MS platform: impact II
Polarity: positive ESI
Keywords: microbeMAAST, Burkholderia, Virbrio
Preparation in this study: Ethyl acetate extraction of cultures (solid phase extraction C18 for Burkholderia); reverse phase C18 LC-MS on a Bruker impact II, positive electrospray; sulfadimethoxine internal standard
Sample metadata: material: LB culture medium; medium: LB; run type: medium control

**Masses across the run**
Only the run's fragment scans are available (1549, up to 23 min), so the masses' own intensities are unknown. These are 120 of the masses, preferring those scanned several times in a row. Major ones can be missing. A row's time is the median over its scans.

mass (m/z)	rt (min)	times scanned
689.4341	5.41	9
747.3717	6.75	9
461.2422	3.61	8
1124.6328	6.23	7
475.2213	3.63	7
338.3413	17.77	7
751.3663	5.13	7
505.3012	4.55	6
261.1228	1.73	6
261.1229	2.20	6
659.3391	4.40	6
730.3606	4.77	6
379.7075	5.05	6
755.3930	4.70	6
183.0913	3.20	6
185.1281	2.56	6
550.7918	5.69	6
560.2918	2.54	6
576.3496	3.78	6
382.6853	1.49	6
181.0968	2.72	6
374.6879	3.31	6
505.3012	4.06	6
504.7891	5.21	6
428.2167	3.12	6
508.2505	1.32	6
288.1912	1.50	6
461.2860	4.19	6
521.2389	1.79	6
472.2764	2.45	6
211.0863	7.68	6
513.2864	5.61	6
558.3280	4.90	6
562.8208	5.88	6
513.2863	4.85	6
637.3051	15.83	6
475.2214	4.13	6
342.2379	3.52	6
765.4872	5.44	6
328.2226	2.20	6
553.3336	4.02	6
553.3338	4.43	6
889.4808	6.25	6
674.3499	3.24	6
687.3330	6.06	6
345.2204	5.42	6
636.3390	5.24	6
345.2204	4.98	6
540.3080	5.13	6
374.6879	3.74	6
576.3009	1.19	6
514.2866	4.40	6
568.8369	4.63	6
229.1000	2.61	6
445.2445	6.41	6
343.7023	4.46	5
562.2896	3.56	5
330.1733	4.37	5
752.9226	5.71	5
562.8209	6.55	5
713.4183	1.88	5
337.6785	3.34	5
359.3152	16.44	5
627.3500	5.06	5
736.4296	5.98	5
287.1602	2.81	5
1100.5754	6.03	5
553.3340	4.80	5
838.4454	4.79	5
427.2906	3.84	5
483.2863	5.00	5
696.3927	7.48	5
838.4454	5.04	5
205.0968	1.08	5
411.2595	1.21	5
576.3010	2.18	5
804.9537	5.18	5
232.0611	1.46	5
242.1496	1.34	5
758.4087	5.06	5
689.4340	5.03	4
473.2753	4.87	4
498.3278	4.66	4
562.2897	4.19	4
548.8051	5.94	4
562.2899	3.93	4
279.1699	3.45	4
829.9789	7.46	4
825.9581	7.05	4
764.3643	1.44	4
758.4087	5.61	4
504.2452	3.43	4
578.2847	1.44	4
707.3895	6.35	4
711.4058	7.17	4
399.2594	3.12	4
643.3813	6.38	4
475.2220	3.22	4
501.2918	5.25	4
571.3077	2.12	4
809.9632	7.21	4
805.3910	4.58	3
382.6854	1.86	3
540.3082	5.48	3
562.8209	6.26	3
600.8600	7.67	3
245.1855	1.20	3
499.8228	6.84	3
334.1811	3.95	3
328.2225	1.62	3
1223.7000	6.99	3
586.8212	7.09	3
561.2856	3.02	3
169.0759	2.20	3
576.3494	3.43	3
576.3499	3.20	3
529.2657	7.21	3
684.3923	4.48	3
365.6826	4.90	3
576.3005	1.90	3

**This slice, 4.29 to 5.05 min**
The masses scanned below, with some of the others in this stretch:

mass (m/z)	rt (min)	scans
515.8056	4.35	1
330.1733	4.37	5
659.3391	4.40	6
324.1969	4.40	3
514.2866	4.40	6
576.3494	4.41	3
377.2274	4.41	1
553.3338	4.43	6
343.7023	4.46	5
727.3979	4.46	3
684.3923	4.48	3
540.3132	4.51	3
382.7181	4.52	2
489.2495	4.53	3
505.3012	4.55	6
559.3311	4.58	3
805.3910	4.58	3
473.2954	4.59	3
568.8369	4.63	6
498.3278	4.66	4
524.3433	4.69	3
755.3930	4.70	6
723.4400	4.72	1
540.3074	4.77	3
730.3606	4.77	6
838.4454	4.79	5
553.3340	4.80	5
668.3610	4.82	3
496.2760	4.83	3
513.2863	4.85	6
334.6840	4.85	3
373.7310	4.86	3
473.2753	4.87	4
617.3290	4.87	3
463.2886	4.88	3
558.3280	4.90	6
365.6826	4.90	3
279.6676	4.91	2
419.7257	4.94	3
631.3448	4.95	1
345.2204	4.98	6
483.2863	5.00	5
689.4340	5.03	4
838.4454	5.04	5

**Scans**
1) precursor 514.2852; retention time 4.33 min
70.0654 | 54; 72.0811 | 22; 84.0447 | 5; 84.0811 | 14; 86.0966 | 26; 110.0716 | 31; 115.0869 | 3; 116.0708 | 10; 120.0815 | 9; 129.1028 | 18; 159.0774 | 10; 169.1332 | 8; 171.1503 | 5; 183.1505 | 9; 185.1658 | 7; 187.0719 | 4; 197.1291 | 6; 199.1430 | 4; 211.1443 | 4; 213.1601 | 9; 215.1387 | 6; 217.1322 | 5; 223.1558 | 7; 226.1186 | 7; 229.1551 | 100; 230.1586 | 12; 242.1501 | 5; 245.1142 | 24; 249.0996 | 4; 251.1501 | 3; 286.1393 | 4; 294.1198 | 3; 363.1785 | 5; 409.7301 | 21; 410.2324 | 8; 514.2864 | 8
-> C23H40N5O8+; most likely C23H39N5O8 as [M+H]+. No structure assigned. Confidence 0.91.
Assigned peaks: 514.2864 = C23H40N5O8+ precursor; 363.1785 = C15H27N2O8+; 245.1142 = C10H17N2O5+; 242.1501 = C11H20N3O3+; 229.1551 = C11H21N2O3+; 226.1186 = C10H16N3O3+; 223.1558 = C11H19N4O+; 215.1387 = C10H19N2O3+; 213.1601 = C11H21N2O2+; 197.1291 = C10H17N2O2+; 185.1658 = C10H21N2O+; 171.1503 = C9H19N2O+; 169.1332 = C9H17N2O+; 159.0774 = C6H11N2O3+; 129.1028 = C6H13N2O+; 116.0708 = C5H10NO2+; 110.0716 = C5H8N3+; 86.0966 = C5H12N+; 84.0811 = C5H10N+; 84.0447 = C4H6NO+; 72.0811 = C4H10N+; 70.0654 = C4H8N+

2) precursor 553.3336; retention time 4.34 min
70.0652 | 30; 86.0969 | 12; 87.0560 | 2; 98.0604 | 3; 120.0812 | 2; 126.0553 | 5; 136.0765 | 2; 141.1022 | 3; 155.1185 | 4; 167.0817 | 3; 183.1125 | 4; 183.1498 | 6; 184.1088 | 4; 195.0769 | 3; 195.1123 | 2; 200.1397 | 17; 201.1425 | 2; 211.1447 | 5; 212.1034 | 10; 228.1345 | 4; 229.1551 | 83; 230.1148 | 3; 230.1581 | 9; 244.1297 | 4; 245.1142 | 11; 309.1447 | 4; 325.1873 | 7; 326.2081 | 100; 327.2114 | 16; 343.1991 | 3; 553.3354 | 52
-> Tentatively CCC(C)C(NC(=O)C(N)CC(N)=O)C(=O)N1CCCC1C(=O)N1CCCC1C(=O)NC(CC(C)C)C(=O)O or a related isomer (C26H44N6O7, [M+H]+). Confidence 0.53.
Assigned peaks: 553.3354 = C26H45N6O7+ precursor; 326.2081 = C16H28N3O4+; 325.1873 = C15H25N4O4+; 309.1447 = C15H21N2O5+; 229.1551 = C11H21N2O3+; 212.1034 = C9H14N3O3+; 211.1447 = C11H19N2O2+; 200.1397 = C9H18N3O2+; 184.1088 = C8H14N3O2+; 155.1185 = C8H15N2O+; 126.0553 = C6H8NO2+; 86.0969 = C5H12N+; 70.0652 = C4H8N+

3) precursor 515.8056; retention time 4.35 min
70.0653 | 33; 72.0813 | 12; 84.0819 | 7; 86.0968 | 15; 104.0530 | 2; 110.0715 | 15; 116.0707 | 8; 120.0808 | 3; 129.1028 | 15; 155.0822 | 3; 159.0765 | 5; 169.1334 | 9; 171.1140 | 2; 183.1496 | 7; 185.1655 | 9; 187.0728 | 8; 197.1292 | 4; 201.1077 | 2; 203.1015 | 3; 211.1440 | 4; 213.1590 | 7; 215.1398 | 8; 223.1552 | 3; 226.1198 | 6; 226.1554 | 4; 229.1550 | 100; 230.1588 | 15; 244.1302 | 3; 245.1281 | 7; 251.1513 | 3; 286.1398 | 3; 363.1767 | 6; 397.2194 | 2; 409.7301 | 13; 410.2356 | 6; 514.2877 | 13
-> Low-mass fragments fit 159.0765 C6H11N2O3+, 129.1028 C6H13N2O+, 116.0707 C5H10NO2+, 86.0968 C5H12N+, 84.0819 C5H10N+, 72.0813 C4H10N+, 70.0653 C4H8N+. Commonly read as 86.0968 (leucine or isoleucine immonium), 70.0653 (proline immonium), though other structures fit. No confident formula. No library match.

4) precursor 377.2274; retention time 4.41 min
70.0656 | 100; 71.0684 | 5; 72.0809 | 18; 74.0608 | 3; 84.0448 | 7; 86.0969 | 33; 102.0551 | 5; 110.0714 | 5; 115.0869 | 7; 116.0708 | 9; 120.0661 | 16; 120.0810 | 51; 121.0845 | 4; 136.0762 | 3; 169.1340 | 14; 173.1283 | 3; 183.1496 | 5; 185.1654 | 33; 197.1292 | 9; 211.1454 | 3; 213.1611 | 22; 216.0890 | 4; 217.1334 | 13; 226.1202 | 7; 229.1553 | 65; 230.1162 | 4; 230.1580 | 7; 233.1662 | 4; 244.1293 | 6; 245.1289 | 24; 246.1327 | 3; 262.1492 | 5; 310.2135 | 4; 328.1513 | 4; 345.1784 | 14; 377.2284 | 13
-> Low-mass fragments fit 116.0708 C5H10NO2+, 115.0869 C5H11N2O+, 86.0969 C5H12N+, 84.0448 C4H6NO+, 72.0809 C4H10N+, 70.0656 C4H8N+. Commonly read as 86.0969 (leucine or isoleucine immonium), 70.0656 (proline immonium), though other structures fit. Candidate ion formulas, none certain: C17H33N2O7+ 0.46. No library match.

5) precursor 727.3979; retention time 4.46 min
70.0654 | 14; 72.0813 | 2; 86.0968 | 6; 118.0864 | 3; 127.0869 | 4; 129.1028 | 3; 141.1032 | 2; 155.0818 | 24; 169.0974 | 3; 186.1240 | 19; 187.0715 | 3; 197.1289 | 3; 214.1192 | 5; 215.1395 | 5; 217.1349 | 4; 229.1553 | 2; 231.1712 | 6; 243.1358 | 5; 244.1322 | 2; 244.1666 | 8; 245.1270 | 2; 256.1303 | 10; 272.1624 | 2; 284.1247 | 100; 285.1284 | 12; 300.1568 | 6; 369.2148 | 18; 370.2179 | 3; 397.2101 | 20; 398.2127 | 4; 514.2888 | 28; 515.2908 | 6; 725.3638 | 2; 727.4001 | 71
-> Tentative composition C32H55N8O11+. Confidence 0.64.
Assigned peaks: 727.4001 = C32H55N8O11+ precursor; 514.2888 = C23H40N5O8+; 244.1666 = C11H22N3O3+; 231.1712 = C11H23N2O3+; 217.1349 = C13H17N2O+; 215.1395 = C10H19N2O3+; 214.1192 = C9H16N3O3+; 186.1240 = C8H16N3O2+; 155.0818 = C7H11N2O2+; 86.0968 = C5H12N+; 70.0654 = C4H8N+

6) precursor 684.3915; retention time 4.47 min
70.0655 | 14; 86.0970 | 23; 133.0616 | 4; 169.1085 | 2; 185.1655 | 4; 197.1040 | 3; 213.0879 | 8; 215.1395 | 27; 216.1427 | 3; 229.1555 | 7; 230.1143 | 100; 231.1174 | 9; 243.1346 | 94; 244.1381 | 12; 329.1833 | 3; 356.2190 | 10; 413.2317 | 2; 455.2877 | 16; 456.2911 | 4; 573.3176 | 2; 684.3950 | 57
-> C31H54N7O10+; most likely C31H53N7O10 as [M+H]+. No structure assigned. Confidence 0.96. Likely class: Carboxylic acids and derivatives.
Assigned peaks: 684.3950 = C31H54N7O10+ precursor; 229.1555 = C11H21N2O3+; 215.1395 = C10H19N2O3+; 133.0616 = C4H9N2O3+; 86.0970 = C5H12N+; 70.0655 = C4H8N+

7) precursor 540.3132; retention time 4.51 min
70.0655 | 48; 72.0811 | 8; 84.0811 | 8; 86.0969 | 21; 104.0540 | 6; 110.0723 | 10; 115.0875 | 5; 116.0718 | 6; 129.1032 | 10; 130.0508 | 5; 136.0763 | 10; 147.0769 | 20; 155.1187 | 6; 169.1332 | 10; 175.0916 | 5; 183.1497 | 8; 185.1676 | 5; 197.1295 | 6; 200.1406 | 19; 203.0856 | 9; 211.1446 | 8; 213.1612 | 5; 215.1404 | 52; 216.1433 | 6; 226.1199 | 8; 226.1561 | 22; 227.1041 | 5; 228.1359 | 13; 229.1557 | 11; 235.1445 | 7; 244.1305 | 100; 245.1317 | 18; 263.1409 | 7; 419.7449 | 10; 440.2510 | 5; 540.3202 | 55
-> Low-mass fragments fit 155.1187 C8H15N2O+, 147.0769 C5H11N2O3+, 136.0763 C8H10NO+, 130.0508 C5H8NO3+, 129.1032 C6H13N2O+, 116.0718 C5H10NO2+, 86.0969 C5H12N+, 84.0811 C5H10N+, 72.0811 C4H10N+, 70.0655 C4H8N+. Commonly read as 86.0969 (leucine or isoleucine immonium), 70.0655 (proline immonium), though other structures fit. No confident formula. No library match.

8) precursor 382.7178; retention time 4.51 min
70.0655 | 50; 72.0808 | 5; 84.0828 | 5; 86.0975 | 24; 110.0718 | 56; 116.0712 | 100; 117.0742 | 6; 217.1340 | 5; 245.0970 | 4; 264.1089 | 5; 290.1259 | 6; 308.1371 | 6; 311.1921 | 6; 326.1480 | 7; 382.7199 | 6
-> Low-mass fragments fit 116.0712 C5H10NO2+, 86.0975 C5H12N+, 70.0655 C4H8N+. Commonly read as 86.0975 (leucine or isoleucine immonium), 70.0655 (proline immonium), though other structures fit. No confident formula. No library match.

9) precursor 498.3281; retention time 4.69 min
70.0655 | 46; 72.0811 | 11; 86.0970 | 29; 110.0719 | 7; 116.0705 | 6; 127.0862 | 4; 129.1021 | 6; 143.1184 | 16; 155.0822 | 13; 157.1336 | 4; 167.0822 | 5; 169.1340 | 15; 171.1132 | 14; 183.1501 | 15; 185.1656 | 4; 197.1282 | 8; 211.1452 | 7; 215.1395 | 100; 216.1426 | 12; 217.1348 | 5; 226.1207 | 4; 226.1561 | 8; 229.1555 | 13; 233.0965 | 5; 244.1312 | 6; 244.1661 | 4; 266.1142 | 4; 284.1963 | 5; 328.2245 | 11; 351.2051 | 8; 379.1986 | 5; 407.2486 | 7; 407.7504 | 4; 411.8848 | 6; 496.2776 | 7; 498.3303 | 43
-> C24H44N5O6+; most likely C24H43N5O6 as [M+H]+. No structure assigned. Confidence 0.97.
Assigned peaks: 498.3303 = C24H44N5O6+ precursor; 328.2245 = C16H30N3O4+; 284.1963 = C14H26N3O3+; 244.1661 = C11H22N3O3+; 233.0965 = C17H13O+; 229.1555 = C11H21N2O3+; 226.1561 = C11H20N3O2+; 217.1348 = C13H17N2O+; 215.1395 = C10H19N2O3+; 211.1452 = C11H19N2O2+; 197.1282 = C10H17N2O2+; 171.1132 = C8H15N2O2+; 169.1340 = C9H17N2O+; 167.0822 = C8H11N2O2+; 157.1336 = C8H17N2O+; 155.0822 = C7H11N2O2+; 143.1184 = C7H15N2O+; 129.1021 = C6H13N2O+; 127.0862 = C6H11N2O+; 116.0705 = C5H10NO2+; 110.0719 = C5H8N3+; 86.0970 = C5H12N+; 72.0811 = C4H10N+; 70.0655 = C4H8N+

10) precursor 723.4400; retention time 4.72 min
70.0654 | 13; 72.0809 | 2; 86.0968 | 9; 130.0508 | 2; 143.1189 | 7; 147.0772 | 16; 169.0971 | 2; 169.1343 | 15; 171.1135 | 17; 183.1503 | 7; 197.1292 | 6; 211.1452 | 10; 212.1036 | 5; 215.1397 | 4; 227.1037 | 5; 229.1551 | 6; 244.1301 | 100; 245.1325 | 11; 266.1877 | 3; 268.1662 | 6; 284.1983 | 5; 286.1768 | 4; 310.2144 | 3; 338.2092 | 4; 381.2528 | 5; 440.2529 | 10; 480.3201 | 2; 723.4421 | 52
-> C34H59N8O9+; most likely C34H58N8O9 as [M+H]+. No structure assigned. Confidence 0.92.
Assigned peaks: 723.4421 = C34H59N8O9+ precursor; 284.1983 = C14H26N3O3+; 268.1662 = C13H22N3O3+; 229.1551 = C11H21N2O3+; 212.1036 = C9H14N3O3+; 211.1452 = C11H19N2O2+; 197.1292 = C10H17N2O2+; 171.1135 = C8H15N2O2+; 169.1343 = C9H17N2O+; 147.0772 = C5H11N2O3+; 143.1189 = C7H15N2O+; 86.0968 = C5H12N+; 70.0654 = C4H8N+

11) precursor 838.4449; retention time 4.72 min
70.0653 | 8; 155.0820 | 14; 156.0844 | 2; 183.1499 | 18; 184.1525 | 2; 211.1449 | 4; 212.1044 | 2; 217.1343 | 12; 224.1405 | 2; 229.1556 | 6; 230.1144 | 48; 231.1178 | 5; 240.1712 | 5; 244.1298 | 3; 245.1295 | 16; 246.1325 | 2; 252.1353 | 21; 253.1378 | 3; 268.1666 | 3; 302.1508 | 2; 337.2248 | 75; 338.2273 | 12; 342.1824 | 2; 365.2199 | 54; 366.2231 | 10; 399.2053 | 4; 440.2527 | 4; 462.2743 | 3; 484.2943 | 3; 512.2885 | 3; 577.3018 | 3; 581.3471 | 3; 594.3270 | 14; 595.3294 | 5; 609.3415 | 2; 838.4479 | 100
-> C41H60N9O10+; most likely C41H59N9O10 as [M+H]+. No structure assigned. Confidence 0.90. Likely class: Peptidomimetics.
Chance of each structure for C41H59N9O10 [M+H]+: CCC(C)C(NC(=O)C1CCCN1C(=O)CNC(=O)C1CCCN1C(=O)C(Cc1ccccc1)NC(=O)C1CCCN1)C(=O)N1CCCC1C(=O)NC(CC(N)=O)C(=O)O: 43%; CC(C)CC(NC(=O)C1CCCN1C(=O)CNC(=O)C1CCCN1C(=O)C(Cc1ccccc1)NC(=O)C1CCCN1)C(=O)N1CCCC1C(=O)NC(CC(N)=O)C(=O)O (in silico): 3%; none of these: 54%
Assigned peaks: 838.4479 = C41H60N9O10+ precursor; 268.1666 = C13H22N3O3+; 252.1353 = C12H18N3O3+; 245.1295 = C14H17N2O2+; 240.1712 = C12H22N3O2+; 229.1556 = C11H21N2O3+; 217.1343 = C13H17N2O+; 211.1449 = C11H19N2O2+; 155.0820 = C7H11N2O2+; 70.0653 = C4H8N+

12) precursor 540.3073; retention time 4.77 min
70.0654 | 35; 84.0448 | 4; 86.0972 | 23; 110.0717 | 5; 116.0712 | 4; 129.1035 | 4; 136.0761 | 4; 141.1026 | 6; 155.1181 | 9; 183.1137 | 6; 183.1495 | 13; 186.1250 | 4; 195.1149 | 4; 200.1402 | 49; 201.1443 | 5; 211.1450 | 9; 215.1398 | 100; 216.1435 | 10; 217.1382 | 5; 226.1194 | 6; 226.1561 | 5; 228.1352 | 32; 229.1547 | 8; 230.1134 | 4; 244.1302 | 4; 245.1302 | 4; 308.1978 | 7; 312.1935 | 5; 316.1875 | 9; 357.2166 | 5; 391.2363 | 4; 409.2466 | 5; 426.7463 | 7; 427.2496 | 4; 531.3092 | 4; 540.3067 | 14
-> Low-mass fragments fit 86.0972 C5H12N+, 70.0654 C4H8N+. Commonly read as 86.0972 (leucine or isoleucine immonium), 70.0654 (proline immonium), though other structures fit. No confident formula. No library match.

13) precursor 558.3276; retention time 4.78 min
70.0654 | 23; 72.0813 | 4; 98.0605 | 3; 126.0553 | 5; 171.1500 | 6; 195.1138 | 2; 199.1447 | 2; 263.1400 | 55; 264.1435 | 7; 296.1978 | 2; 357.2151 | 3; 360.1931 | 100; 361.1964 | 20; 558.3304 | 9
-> C29H44N5O6+; most likely C29H43N5O6 as [M+H]+. No structure assigned. Confidence 1.00.
Chance of each structure for C29H43N5O6 [M+H]+: CC(C)C(N)C(=O)NC(C(=O)N1CCCC1C(=O)N1CCCC1C(=O)NC(Cc1ccccc1)C(=O)O)C(C)C: 59%; none of these: 41%
Assigned peaks: 558.3304 = C29H44N5O6+ precursor; 360.1931 = C19H26N3O4+; 263.1400 = C14H19N2O3+; 171.1500 = C9H19N2O+; 126.0553 = C6H8NO2+; 70.0654 = C4H8N+

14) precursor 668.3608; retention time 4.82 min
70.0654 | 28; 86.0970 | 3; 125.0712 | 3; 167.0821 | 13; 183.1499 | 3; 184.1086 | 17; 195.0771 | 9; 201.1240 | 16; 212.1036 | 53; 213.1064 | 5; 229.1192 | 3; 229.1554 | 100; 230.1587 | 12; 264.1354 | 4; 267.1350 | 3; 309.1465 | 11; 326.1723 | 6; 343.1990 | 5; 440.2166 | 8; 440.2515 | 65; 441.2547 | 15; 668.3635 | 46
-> C30H50N7O10+; most likely C30H49N7O10 as [M+H]+. No structure assigned. Confidence 0.99. Likely class: Peptidomimetics.
Assigned peaks: 668.3635 = C30H50N7O10+ precursor; 264.1354 = C13H18N3O3+; 229.1554 = C11H21N2O3+; 212.1036 = C9H14N3O3+; 201.1240 = C9H17N2O3+; 195.0771 = C9H11N2O3+; 184.1086 = C8H14N3O2+; 167.0821 = C8H11N2O2+; 70.0654 = C4H8N+

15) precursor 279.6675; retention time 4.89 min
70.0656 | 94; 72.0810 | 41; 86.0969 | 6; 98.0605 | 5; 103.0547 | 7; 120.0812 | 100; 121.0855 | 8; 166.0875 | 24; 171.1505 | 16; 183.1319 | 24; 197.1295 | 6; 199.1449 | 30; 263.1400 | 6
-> Low-mass fragments fit 72.0810 C4H10N+, 70.0656 C4H8N+. Commonly read as 70.0656 (proline immonium), though other structures fit. No confident formula. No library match.

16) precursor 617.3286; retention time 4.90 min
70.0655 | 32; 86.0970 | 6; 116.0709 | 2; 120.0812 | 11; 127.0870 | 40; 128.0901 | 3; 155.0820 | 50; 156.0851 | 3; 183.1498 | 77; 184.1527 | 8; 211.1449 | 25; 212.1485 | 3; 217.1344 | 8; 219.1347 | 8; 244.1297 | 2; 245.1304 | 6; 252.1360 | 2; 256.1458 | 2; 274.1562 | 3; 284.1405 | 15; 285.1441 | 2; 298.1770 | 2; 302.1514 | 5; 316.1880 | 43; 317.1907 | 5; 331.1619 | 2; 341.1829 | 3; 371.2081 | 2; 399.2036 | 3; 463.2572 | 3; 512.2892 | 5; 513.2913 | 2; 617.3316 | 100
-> C30H45N6O8+; most likely C30H44N6O8 as [M+H]+. No structure assigned. Confidence 0.99. Likely class: Polypeptides.
Chance of each structure for C30H44N6O8 [M+H]+: CC(C)CC(NC(=O)C1CCCN1C(=O)C(Cc1ccccc1)NC(=O)C1CCCN1C(=O)CN)C(=O)NC(CO)C(=O)O (in silico): 8%; CCC(C)C(NC(=O)C1CCCN1C(=O)C(Cc1ccccc1)NC(=O)C1CCCN1C(=O)CN)C(=O)NC(CO)C(=O)O (in silico): 8%; none of these: 84%
Assigned peaks: 617.3316 = C30H45N6O8+ precursor; 512.2892 = C27H38N5O5+; 316.1880 = C14H26N3O5+; 302.1514 = C16H20N3O3+; 284.1405 = C16H18N3O2+; 274.1562 = C15H20N3O2+; 245.1304 = C14H17N2O2+; 217.1344 = C13H17N2O+; 211.1449 = C11H19N2O2+; 155.0820 = C7H11N2O2+; 127.0870 = C6H11N2O+; 86.0970 = C5H12N+; 70.0655 = C4H8N+

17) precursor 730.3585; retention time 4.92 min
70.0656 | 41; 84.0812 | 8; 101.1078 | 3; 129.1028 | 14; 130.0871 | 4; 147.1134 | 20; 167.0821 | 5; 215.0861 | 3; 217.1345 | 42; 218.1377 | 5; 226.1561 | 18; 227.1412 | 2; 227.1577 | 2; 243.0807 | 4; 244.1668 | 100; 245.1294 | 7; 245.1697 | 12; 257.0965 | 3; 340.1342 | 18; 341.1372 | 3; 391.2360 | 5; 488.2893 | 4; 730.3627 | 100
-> C35H52N7O8S+; most likely C35H51N7O8S as [M+H]+. No structure assigned. Confidence 0.99. Likely class: Carboxylic acids and derivatives.
Assigned peaks: 730.3627 = C35H52N7O8S+ precursor; 245.1294 = C14H17N2O2+; 244.1668 = C11H22N3O3+; 226.1561 = C11H20N3O2+; 217.1345 = C13H17N2O+; 167.0821 = C8H11N2O2+; 147.1134 = C6H15N2O2+; 130.0871 = C6H12NO2+; 129.1028 = C6H13N2O+; 84.0812 = C5H10N+; 70.0656 = C4H8N+

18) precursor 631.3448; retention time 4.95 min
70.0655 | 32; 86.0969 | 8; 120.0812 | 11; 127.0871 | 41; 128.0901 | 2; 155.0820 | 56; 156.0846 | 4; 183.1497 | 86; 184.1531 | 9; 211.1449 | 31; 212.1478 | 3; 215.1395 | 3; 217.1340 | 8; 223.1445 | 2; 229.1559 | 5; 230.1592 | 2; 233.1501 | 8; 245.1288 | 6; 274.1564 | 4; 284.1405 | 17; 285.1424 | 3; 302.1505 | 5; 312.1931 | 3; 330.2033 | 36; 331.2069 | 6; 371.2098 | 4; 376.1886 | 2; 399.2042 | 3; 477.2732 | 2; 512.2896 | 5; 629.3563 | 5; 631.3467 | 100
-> C31H47N6O8+; most likely C31H46N6O8 as [M+H]+. No structure assigned. Confidence 0.99. Likely class: Polypeptides.
Assigned peaks: 631.3467 = C31H47N6O8+ precursor; 512.2896 = C27H38N5O5+; 371.2098 = C20H27N4O3+; 330.2033 = C15H28N3O5+; 302.1505 = C16H20N3O3+; 284.1405 = C16H18N3O2+; 274.1564 = C15H20N3O2+; 245.1288 = C14H17N2O2+; 229.1559 = C11H21N2O3+; 217.1340 = C13H17N2O+; 211.1449 = C11H19N2O2+; 155.0820 = C7H11N2O2+; 127.0871 = C6H11N2O+; 86.0969 = C5H12N+; 70.0655 = C4H8N+

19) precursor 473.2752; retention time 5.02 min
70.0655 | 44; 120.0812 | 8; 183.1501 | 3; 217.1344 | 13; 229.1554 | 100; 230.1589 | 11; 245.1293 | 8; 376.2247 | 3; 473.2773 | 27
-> Ion formula C25H37N4O5+; adduct and structure open. Confidence 0.94. Likely class: Polypeptides.
Assigned peaks: 473.2773 = C25H37N4O5+ precursor; 245.1293 = C14H17N2O2+; 229.1554 = C11H21N2O3+; 217.1344 = C13H17N2O+; 70.0655 = C4H8N+

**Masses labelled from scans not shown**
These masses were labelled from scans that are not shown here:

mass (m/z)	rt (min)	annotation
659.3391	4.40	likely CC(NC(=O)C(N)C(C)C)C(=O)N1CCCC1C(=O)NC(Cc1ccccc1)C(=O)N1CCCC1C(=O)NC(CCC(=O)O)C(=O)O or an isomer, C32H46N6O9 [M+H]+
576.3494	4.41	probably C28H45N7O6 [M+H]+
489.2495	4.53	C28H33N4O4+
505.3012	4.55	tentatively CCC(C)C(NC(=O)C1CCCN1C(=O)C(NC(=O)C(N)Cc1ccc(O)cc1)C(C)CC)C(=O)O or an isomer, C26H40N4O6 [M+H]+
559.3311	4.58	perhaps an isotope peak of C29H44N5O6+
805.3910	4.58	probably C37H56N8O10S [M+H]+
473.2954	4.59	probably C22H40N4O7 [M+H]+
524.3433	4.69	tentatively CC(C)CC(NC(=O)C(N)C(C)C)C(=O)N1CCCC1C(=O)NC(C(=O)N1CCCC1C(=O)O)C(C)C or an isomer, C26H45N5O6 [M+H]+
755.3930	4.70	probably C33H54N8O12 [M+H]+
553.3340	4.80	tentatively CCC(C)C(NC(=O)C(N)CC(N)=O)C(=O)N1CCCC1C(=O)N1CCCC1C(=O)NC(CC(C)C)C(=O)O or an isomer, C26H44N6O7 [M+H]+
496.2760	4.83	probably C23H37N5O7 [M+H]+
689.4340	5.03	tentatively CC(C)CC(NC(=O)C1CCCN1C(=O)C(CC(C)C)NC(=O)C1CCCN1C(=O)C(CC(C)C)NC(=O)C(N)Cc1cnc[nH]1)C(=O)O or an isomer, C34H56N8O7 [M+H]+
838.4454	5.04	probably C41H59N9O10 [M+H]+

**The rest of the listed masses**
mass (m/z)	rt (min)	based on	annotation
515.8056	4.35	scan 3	unknown
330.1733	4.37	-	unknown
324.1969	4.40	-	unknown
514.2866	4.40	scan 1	probably C23H39N5O8 [M+H]+
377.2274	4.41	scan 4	unknown
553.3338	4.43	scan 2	tentatively CCC(C)C(NC(=O)C(N)CC(N)=O)C(=O)N1CCCC1C(=O)N1CCCC1C(=O)NC(CC(C)C)C(=O)O or an isomer, C26H44N6O7 [M+H]+
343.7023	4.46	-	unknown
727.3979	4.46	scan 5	tentatively C32H55N8O11+
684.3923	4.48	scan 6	probably C31H53N7O10 [M+H]+
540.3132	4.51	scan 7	unknown
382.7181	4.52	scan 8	unknown
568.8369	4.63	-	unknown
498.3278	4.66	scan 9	probably C24H43N5O6 [M+H]+
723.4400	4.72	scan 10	probably C34H58N8O9 [M+H]+
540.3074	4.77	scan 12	unknown
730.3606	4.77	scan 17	probably C35H51N7O8S [M+H]+
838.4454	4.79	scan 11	probably C41H59N9O10 [M+H]+
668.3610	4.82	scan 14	probably C30H49N7O10 [M+H]+
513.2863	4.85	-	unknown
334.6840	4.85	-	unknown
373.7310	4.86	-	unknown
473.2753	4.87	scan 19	C25H37N4O5+
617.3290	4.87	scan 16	probably C30H44N6O8 [M+H]+
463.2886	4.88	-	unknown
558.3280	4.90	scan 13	probably C29H43N5O6 [M+H]+
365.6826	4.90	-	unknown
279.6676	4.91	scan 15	unknown
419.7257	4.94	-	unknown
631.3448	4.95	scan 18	probably C31H46N6O8 [M+H]+
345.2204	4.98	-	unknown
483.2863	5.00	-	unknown